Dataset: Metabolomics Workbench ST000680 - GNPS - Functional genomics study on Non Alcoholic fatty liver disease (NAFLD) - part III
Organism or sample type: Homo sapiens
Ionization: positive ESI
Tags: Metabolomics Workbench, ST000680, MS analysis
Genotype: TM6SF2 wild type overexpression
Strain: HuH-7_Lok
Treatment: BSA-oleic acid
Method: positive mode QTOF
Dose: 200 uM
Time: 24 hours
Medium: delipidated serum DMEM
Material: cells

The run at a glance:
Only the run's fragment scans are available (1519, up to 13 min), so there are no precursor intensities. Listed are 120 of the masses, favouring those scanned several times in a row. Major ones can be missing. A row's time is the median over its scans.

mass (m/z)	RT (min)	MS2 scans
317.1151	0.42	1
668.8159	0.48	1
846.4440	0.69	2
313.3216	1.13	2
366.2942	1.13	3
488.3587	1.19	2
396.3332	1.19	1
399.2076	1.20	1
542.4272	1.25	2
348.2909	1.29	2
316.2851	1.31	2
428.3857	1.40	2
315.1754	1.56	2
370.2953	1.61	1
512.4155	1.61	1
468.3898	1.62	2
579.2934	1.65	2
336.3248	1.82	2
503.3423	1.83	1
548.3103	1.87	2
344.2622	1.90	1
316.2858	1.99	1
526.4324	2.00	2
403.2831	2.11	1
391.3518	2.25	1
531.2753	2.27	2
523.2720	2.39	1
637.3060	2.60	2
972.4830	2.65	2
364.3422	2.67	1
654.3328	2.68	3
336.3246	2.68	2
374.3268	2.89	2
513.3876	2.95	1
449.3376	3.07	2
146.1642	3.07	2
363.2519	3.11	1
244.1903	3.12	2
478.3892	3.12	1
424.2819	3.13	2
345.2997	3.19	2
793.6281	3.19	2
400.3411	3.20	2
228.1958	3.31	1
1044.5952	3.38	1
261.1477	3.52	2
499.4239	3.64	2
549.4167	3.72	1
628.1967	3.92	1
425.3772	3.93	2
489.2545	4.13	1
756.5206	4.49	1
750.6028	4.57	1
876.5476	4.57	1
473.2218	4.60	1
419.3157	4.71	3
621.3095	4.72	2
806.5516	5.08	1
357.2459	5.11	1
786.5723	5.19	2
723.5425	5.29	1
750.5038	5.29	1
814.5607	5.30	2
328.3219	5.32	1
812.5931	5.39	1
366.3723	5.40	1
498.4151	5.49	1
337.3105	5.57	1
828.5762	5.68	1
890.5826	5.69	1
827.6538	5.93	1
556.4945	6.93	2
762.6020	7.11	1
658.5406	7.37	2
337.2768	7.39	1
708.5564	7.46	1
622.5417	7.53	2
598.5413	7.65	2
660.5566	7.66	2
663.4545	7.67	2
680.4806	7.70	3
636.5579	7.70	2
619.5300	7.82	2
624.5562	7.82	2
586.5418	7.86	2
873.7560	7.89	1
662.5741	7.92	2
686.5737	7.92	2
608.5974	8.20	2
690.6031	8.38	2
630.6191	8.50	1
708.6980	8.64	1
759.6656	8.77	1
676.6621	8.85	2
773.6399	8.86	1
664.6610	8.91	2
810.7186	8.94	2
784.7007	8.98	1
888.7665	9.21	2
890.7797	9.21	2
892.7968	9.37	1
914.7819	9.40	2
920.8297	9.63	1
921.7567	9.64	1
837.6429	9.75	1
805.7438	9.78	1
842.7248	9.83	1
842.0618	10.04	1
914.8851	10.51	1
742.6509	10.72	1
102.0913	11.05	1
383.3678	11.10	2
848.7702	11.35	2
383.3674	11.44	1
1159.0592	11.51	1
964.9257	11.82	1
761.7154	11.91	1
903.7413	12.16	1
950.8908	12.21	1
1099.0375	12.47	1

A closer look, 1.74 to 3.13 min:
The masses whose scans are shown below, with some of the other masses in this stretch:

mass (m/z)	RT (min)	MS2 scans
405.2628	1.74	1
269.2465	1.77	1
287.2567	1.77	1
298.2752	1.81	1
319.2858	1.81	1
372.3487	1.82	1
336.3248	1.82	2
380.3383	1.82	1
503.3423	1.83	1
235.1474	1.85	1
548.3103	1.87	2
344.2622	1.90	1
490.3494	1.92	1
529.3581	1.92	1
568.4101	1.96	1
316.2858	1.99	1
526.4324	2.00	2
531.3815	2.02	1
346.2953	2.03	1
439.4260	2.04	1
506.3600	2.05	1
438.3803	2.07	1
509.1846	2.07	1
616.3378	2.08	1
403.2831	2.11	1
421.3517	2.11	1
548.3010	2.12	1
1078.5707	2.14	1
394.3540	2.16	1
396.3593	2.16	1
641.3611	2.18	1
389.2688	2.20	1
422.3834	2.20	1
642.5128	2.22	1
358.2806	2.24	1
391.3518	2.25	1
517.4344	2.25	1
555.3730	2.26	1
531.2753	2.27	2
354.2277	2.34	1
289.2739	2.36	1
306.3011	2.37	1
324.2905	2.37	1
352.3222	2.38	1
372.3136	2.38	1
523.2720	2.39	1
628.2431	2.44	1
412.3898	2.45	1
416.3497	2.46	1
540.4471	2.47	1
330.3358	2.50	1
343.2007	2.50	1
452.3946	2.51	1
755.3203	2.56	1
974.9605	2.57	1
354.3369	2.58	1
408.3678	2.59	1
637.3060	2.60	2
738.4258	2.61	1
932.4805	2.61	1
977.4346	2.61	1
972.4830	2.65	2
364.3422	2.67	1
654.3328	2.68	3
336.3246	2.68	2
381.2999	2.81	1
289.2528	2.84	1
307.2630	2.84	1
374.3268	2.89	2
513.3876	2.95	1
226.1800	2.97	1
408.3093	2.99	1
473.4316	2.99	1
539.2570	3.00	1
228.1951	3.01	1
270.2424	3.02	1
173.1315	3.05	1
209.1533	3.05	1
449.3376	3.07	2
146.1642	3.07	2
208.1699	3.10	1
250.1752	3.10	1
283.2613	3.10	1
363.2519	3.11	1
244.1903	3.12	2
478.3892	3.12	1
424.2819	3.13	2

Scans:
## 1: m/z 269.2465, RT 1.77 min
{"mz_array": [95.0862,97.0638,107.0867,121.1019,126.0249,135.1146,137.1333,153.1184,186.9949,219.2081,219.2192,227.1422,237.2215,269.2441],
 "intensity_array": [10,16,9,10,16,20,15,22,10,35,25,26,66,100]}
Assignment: By mass alone: 95.0862 C7H11+. Formula: undetermined. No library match.

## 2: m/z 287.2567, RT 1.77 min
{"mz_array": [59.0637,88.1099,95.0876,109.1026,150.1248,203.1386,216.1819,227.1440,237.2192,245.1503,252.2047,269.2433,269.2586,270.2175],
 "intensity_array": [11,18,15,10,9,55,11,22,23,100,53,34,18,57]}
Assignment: Tentative composition C17H35O3+. Another ion of the same compound would help confirm this.

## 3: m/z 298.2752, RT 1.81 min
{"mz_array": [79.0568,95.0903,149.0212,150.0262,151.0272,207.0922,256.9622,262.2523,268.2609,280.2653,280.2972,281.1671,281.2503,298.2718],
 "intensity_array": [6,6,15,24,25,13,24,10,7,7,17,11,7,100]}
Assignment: Formula: undetermined. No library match.

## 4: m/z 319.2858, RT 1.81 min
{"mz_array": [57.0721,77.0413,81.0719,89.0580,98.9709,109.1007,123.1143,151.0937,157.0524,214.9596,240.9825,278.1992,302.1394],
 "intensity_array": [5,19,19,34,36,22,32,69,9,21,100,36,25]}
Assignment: Tentative composition C18H39O4+. A better scan would help confirm this.

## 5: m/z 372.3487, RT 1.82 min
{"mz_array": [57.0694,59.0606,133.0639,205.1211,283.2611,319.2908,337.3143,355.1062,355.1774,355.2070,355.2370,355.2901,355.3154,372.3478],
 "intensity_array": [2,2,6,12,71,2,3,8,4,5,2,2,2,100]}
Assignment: Tentative composition C22H46NO3+. A better scan would help confirm this.

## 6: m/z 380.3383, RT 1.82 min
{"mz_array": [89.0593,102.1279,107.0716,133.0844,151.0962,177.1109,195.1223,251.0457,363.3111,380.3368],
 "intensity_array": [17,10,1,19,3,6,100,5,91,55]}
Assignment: [M+NH4]+ of C20H42O5; probably 3,6,9,12-Tetraoxatetracosan-1-ol, CCCCCCCCCCCCOCCOCCOCCOCCO or a near isomer. Confidence 0.79. Likely class: Organooxygen compounds.
Peaks:
- m/z 195.1223 C8H19O5+ loss of C12H27N
- m/z 363.3111 C20H43O5+ loss of NH3
- m/z 380.3368 precursor

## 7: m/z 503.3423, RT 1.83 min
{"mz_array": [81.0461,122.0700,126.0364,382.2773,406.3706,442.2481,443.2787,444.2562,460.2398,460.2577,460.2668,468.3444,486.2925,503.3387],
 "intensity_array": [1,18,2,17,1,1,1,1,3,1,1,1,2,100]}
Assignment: Tentative composition C28H47N4O2S+. A better scan would help confirm this.

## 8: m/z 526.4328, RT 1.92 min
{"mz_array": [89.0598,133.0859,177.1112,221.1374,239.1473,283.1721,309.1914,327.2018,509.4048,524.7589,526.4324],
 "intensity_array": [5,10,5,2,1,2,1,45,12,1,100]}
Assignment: Ion C27H60NO8+, likely [M+NH4]+ of C27H56O8; structure open. Confidence 0.92.
Peaks:
- m/z 327.2018 C14H31O8+ loss of C13H29N
- m/z 509.4048 C27H57O8+ loss of NH3
- m/z 526.4324 precursor

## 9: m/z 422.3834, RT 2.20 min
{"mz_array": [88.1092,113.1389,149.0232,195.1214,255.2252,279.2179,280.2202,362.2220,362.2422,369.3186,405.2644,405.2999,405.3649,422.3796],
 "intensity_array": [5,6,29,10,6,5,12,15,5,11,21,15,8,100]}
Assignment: Formula: undetermined. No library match.

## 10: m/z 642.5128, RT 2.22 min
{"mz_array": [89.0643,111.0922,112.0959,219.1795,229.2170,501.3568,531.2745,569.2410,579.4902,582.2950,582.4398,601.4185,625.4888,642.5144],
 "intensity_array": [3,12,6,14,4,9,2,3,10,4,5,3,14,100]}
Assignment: By mass alone: 111.0922 C6H11N2+. Formula: undetermined. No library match.

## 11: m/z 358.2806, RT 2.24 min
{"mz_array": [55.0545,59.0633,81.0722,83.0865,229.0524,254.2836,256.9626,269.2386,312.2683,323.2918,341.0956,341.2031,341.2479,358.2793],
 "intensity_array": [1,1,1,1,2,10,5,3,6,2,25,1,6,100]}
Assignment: Tentative composition C20H40NO2S+.

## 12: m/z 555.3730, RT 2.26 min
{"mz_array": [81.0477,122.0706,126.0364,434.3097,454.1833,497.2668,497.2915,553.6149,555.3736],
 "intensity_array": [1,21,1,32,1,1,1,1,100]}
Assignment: Tentative composition C32H51N4O2S+. Confidence 0.68. Likely class: Diazines.
Possible structures for C32H51N4O2S [M]+ (probability):
- CCCCCC=CCC=CCCCCCCCCCC(=O)OCCc1sc[n+](Cc2cnc(C)nc2N)c1C (in silico), p=11%
- CCCCCC=CCC=CCCCCCCCCCC(=O)Nc1nc(C)ncc1C[n+]1csc(CCO)c1C (in silico), p=4%
- something else, p=85%
Peaks:
- m/z 122.0706 C6H8N3+
- m/z 126.0364 C6H8NS+
- m/z 434.3097 C26H44NO2S+ loss of C6H7N3
- m/z 555.3736 precursor

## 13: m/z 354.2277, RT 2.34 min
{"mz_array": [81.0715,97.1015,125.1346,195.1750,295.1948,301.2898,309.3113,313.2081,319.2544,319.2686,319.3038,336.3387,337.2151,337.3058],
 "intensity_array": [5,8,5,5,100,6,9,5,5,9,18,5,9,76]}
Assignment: Tentative composition C19H32NO5+. The call may need more than this one scan.

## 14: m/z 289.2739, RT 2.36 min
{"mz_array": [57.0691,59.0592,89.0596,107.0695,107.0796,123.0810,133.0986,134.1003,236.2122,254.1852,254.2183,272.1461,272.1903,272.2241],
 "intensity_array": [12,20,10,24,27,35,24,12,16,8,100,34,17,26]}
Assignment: Tentative composition C17H37O3+. Another ion of the same compound would help confirm this.

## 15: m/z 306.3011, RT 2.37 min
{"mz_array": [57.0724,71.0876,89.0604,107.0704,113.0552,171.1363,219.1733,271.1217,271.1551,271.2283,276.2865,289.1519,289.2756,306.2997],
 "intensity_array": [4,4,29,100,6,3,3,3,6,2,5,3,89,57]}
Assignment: By mass alone: 107.0704 C4H11O3+, 89.0604 C4H9O2+. Formula: undetermined. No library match.

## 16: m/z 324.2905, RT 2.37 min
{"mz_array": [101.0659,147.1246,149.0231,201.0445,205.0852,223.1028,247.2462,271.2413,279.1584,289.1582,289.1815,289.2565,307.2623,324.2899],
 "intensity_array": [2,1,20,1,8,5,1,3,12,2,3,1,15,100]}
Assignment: Tentative composition C20H38NO2+. The call may need more than this one scan.

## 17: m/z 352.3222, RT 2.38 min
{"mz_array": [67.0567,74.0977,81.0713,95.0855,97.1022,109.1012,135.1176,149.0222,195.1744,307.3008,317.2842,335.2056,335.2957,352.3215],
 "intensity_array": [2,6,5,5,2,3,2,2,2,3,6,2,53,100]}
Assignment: The ion is C22H42NO2+. Confidence 0.99.
Peaks:
- m/z 95.0855 C7H11+
- m/z 109.1012 C8H13+
- m/z 307.3008 C21H39O+ loss of CH3NO
- m/z 317.2842 C22H37O+ loss of H2O + NH3
- m/z 335.2957 C22H39O2+ loss of NH3
- m/z 352.3215 precursor

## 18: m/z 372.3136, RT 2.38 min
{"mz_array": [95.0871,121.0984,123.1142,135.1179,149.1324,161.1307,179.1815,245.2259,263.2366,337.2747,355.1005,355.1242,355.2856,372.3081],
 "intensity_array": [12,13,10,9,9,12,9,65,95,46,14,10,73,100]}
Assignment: Neutral losses: NH3 to 355.2856, H2O + NH3 to 337.2747. By mass alone: 149.1324 C11H17+. Formula: undetermined. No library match.

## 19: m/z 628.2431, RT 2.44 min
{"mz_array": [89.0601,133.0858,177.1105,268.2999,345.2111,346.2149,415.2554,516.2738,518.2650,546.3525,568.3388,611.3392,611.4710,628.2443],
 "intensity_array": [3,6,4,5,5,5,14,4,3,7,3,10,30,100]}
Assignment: By mass alone: 133.0858 C6H13O3+, 89.0601 C4H9O2+. Formula: undetermined. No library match.

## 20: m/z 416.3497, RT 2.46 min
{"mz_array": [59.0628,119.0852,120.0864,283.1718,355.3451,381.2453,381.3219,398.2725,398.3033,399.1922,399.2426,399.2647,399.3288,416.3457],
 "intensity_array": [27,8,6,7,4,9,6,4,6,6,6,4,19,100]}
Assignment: By mass alone: 119.0852 C9H11+. Formula: undetermined. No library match.

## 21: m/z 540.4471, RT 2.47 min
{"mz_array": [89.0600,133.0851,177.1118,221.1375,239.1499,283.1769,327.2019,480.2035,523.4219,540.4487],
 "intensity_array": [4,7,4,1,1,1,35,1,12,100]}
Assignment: Ion C28H62NO8+, likely [M+NH4]+ of C28H58O8; structure open. Confidence 0.87.
Possible structures for C28H58O8 [M+NH4]+ (probability):
- CCCCCCCCCCCCCCOCCOCCOCCOCCOCCOCCOCCO, p=26%
- CCCCCCCCCCCCC(C)OCCOCCOCCOCCOCCOCCOCCO (in silico), p=6%
- something else, p=68%
Peaks:
- m/z 327.2019 C14H31O8+
- m/z 523.4219 C28H59O8+ loss of NH3
- m/z 540.4487 precursor

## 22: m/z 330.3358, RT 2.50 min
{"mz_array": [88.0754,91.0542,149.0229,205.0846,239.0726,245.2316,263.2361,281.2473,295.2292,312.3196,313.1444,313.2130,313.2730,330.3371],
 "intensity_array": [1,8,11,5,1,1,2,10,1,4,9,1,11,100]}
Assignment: Tentative composition C20H44NO2+.

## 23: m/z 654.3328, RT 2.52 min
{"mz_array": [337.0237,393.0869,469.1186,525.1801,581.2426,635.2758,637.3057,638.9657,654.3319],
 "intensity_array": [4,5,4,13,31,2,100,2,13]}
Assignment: [M+NH4]+ of C33H50O8P2; best candidate, uncertain: CC(C)(C)c1ccc(OP2(=O)OCC3(CO2)COP(=O)(Oc2ccc(C(C)(C)C)cc2C(C)(C)C)OC3)c(C(C)(C)C)c1. Confidence 0.63.
Possible structures for C33H50O8P2 [M+NH4]+ (probability):
- CC(C)(C)c1ccc(OP2(=O)OCC3(CO2)COP(=O)(Oc2ccc(C(C)(C)C)cc2C(C)(C)C)OC3)c(C(C)(C)C)c1, p=63%
- something else, p=37%
Peaks:
- m/z 337.0237 C11H15O8P2+
- m/z 393.0869 C15H23O8P2+
- m/z 525.1801 C25H35O8P2+ loss of C8H19N
- m/z 581.2426 C29H43O8P2+ loss of C4H11N
- m/z 637.3057 C33H51O8P2+ loss of NH3
- m/z 654.3319 precursor

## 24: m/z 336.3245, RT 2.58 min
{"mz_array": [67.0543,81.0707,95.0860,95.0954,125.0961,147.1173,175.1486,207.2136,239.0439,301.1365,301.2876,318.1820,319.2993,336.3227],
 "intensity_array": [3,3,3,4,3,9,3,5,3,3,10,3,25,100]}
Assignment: Neutral losses: H2O + NH3 to 301.2876. By mass alone: 125.0961 C8H13O+, 95.0860 C7H11+, 67.0543 C5H7+. Formula: undetermined. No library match.

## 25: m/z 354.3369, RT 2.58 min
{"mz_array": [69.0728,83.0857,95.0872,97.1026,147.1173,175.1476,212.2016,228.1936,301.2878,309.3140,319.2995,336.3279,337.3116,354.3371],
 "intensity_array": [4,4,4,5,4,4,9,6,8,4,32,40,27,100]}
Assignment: The ion is C22H44NO2+. Confidence 1.00.
Peaks:
- m/z 83.0857 C6H11+
- m/z 147.1173 C11H15+
- m/z 175.1476 C13H19+
- m/z 212.2016 C13H26NO+ loss of C9H18O
- m/z 301.2878 C22H37+ loss of 2 H2O + NH3
- m/z 309.3140 C21H41O+ loss of CH3NO
- m/z 319.2995 C22H39O+ loss of H2O + NH3
- m/z 337.3116 C22H41O2+ loss of NH3
- m/z 354.3371 precursor

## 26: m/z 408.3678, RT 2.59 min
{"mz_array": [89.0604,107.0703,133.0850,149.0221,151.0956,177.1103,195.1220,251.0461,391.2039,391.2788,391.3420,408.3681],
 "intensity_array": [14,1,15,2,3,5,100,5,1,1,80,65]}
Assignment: Tentatively 2-[2-[2-(2-tetradecoxyethoxy)ethoxy]ethoxy]ethanol, CCCCCCCCCCCCCCOCCOCCOCCOCCO or a related isomer (C22H46O5, [M+NH4]+). Confidence 0.51. Likely class: Organooxygen compounds.
Peaks:
- m/z 195.1220 C8H19O5+
- m/z 391.3420 C22H47O5+ loss of NH3
- m/z 408.3681 precursor

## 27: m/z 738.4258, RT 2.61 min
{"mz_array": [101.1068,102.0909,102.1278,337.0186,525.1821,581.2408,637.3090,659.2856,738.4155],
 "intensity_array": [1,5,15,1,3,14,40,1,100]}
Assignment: By mass alone: 102.1278 C6H16N+. Tentative formulas, best first: C35H64NO15+ 0.36. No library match.

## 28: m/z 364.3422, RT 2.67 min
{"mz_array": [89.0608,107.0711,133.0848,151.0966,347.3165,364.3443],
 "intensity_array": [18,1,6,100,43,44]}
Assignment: [M+NH4]+ of C20H42O4; probably 2-[2-(2-tetradecoxyethoxy)ethoxy]ethanol, CCCCCCCCCCCCCCOCCOCCOCCO or a near isomer. Confidence 0.72. Likely class: Organooxygen compounds.
Peaks:
- m/z 151.0966 C6H15O4+
- m/z 347.3165 C20H43O4+ loss of NH3
- m/z 364.3443 precursor

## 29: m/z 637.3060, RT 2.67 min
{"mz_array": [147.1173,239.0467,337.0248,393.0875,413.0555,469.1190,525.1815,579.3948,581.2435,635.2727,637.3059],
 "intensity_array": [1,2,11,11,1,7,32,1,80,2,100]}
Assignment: Tentative composition C33H51O8P2+. Another ion of the same compound would help confirm this. Confidence 0.76.
Peaks:
- m/z 393.0875 C15H23O8P2+
- m/z 469.1190 C21H27O8P2+ loss of C12H24
- m/z 525.1815 C25H35O8P2+ loss of C8H16
- m/z 581.2435 C29H43O8P2+ loss of C4H8
- m/z 637.3059 precursor

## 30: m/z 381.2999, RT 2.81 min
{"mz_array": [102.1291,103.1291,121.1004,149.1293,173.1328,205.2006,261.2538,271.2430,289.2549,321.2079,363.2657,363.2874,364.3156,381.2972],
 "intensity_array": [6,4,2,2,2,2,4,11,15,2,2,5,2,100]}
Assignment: Tentative composition C23H41O4+. A better scan would help confirm this.

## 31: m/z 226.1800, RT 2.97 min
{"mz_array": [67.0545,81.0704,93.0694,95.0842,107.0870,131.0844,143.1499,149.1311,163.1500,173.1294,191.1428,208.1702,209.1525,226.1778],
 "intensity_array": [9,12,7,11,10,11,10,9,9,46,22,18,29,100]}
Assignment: Neutral losses: NH3 to 209.1525, H2O to 208.1702, H2O + NH3 to 191.1428. By mass alone: 93.0694 C7H9+, 81.0704 C6H9+, 67.0545 C5H7+. Formula: undetermined. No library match.

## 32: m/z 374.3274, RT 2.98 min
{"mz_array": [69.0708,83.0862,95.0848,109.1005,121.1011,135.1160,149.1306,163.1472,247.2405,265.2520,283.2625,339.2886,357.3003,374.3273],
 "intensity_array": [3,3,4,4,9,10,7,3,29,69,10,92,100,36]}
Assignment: [M+NH4]+ of MG 18:1, C21H40O4. Confidence 0.91.
Peaks:
- m/z 95.0848 C7H11+
- m/z 109.1005 C8H13+
- m/z 121.1011 C9H13+
- m/z 135.1160 C10H15+
- m/z 265.2520 C18H33O+
- m/z 283.2625 C18H35O2+ loss of C3H9NO2
- m/z 339.2886 C21H39O3+ loss of H2O + NH3
- m/z 357.3003 C21H41O4+ loss of NH3
- m/z 374.3273 precursor

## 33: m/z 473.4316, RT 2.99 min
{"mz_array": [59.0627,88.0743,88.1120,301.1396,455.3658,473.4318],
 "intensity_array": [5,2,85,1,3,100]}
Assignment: By mass alone: 88.1120 C5H14N+. Tentative formulas, best first: C27H57N2O4+ 0.39. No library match.

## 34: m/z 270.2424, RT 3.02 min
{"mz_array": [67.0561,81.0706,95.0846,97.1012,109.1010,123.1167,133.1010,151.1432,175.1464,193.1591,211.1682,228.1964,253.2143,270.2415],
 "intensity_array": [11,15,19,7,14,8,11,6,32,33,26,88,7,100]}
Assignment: The ion is C16H32NO2+. Confidence 0.98.
Peaks:
- m/z 81.0706 C6H9+ loss of C10H23NO2
- m/z 95.0846 C7H11+ loss of C9H21NO2
- m/z 97.1012 C7H13+ loss of C9H19NO2
- m/z 109.1010 C8H13+ loss of C8H19NO2
- m/z 123.1167 C9H15+ loss of C7H17NO2
- m/z 133.1010 C10H13+
- m/z 193.1591 C13H21O+
- m/z 211.1682 C13H23O2+ loss of C3H9N
- m/z 228.1964 C13H26NO2+ loss of C3H6
- m/z 270.2415 precursor

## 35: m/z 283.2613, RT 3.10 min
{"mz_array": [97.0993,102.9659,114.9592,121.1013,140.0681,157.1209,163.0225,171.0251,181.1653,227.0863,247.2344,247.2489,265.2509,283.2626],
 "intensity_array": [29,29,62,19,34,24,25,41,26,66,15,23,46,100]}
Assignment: Neutral losses: H2O to 265.2509. Formula: undetermined. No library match.

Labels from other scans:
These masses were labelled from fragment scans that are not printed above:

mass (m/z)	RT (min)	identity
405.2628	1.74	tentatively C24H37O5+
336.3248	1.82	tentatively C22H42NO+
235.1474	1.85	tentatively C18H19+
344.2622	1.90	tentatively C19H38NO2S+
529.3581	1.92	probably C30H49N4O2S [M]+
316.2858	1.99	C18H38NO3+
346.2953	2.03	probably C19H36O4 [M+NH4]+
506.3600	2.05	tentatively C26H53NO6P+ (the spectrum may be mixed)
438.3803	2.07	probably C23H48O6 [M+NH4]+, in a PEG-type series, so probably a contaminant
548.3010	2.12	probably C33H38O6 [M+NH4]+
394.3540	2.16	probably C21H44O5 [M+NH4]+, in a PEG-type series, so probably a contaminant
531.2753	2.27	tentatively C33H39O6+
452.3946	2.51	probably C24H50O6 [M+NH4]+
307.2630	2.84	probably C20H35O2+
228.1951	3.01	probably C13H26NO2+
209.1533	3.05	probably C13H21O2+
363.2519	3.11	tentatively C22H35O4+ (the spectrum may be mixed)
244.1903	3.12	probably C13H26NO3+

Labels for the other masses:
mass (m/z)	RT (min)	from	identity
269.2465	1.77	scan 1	unlabelled
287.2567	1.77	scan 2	tentatively C17H35O3+
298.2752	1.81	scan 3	unlabelled
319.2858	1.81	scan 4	tentatively C18H39O4+
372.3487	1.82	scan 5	tentatively C22H46NO3+
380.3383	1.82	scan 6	likely 3,6,9,12-Tetraoxatetracosan-1-ol or an isomer, C20H42O5 [M+NH4]+, usually a lab contaminant
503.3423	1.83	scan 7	tentatively C28H47N4O2S+
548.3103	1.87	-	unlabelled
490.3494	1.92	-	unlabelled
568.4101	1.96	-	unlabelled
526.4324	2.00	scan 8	probably C27H56O8 [M+NH4]+, in a PEG-type series, so probably a contaminant
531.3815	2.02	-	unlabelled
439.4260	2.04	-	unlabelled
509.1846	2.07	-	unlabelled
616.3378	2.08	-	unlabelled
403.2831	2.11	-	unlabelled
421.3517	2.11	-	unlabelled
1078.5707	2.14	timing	probably [2M+NH4]+ of the molecule that gives 548.3010 (C33H38O6)
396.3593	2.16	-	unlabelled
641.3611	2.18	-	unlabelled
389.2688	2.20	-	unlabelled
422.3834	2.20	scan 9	unlabelled
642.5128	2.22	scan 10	unlabelled
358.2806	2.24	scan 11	tentatively C20H40NO2S+
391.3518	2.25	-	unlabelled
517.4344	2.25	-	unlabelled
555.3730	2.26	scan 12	tentatively C32H51N4O2S+
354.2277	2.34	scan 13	tentatively C19H32NO5+
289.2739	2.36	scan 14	tentatively C17H37O3+
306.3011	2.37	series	likely a PEG-type polymer or detergent, in a series 44.026 Da apart in neutral mass
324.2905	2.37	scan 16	tentatively C20H38NO2+
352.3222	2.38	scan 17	C22H42NO2+
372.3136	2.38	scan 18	unlabelled
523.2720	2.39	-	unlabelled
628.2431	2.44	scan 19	unlabelled
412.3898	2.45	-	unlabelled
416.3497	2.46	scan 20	unlabelled
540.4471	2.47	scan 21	probably C28H58O8 [M+NH4]+
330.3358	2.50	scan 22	tentatively C20H44NO2+
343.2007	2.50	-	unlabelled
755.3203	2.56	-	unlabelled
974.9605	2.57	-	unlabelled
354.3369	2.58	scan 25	C22H44NO2+
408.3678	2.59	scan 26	tentatively 2-[2-[2-(2-tetradecoxyethoxy)ethoxy]ethoxy]ethanol or an isomer, C22H46O5 [M+NH4]+, usually a lab contaminant
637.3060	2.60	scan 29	tentatively C33H51O8P2+
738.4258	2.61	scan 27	unlabelled
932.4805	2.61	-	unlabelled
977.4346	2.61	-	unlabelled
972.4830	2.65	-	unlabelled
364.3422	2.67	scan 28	likely 2-[2-(2-tetradecoxyethoxy)ethoxy]ethanol or an isomer, C20H42O4 [M+NH4]+, usually a lab contaminant
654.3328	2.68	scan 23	tentatively CC(C)(C)c1ccc(OP2(=O)OCC3(CO2)COP(=O)(Oc2ccc(C(C)(C)C)cc2C(C)(C)C)OC3)c(C(C)(C)C)c1, C33H50O8P2 [M+NH4]+, usually a lab contaminant
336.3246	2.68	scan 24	unlabelled
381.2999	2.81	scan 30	tentatively C23H41O4+
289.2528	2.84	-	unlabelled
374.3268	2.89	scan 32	MG 18:1, C21H40O4 [M+NH4]+
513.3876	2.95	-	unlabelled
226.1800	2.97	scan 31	unlabelled
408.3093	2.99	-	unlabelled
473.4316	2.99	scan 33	unlabelled
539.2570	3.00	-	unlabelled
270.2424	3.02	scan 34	C16H32NO2+
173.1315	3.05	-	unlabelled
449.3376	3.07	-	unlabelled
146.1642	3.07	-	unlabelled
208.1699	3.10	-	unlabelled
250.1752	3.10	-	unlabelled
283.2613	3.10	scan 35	unlabelled
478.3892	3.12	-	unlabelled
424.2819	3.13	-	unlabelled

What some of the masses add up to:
- At 2.12 min, 2 masses probably come from one molecule, C33H38O6: 548.3010 [M+NH4]+ and 1078.5707 [2M+NH4]+.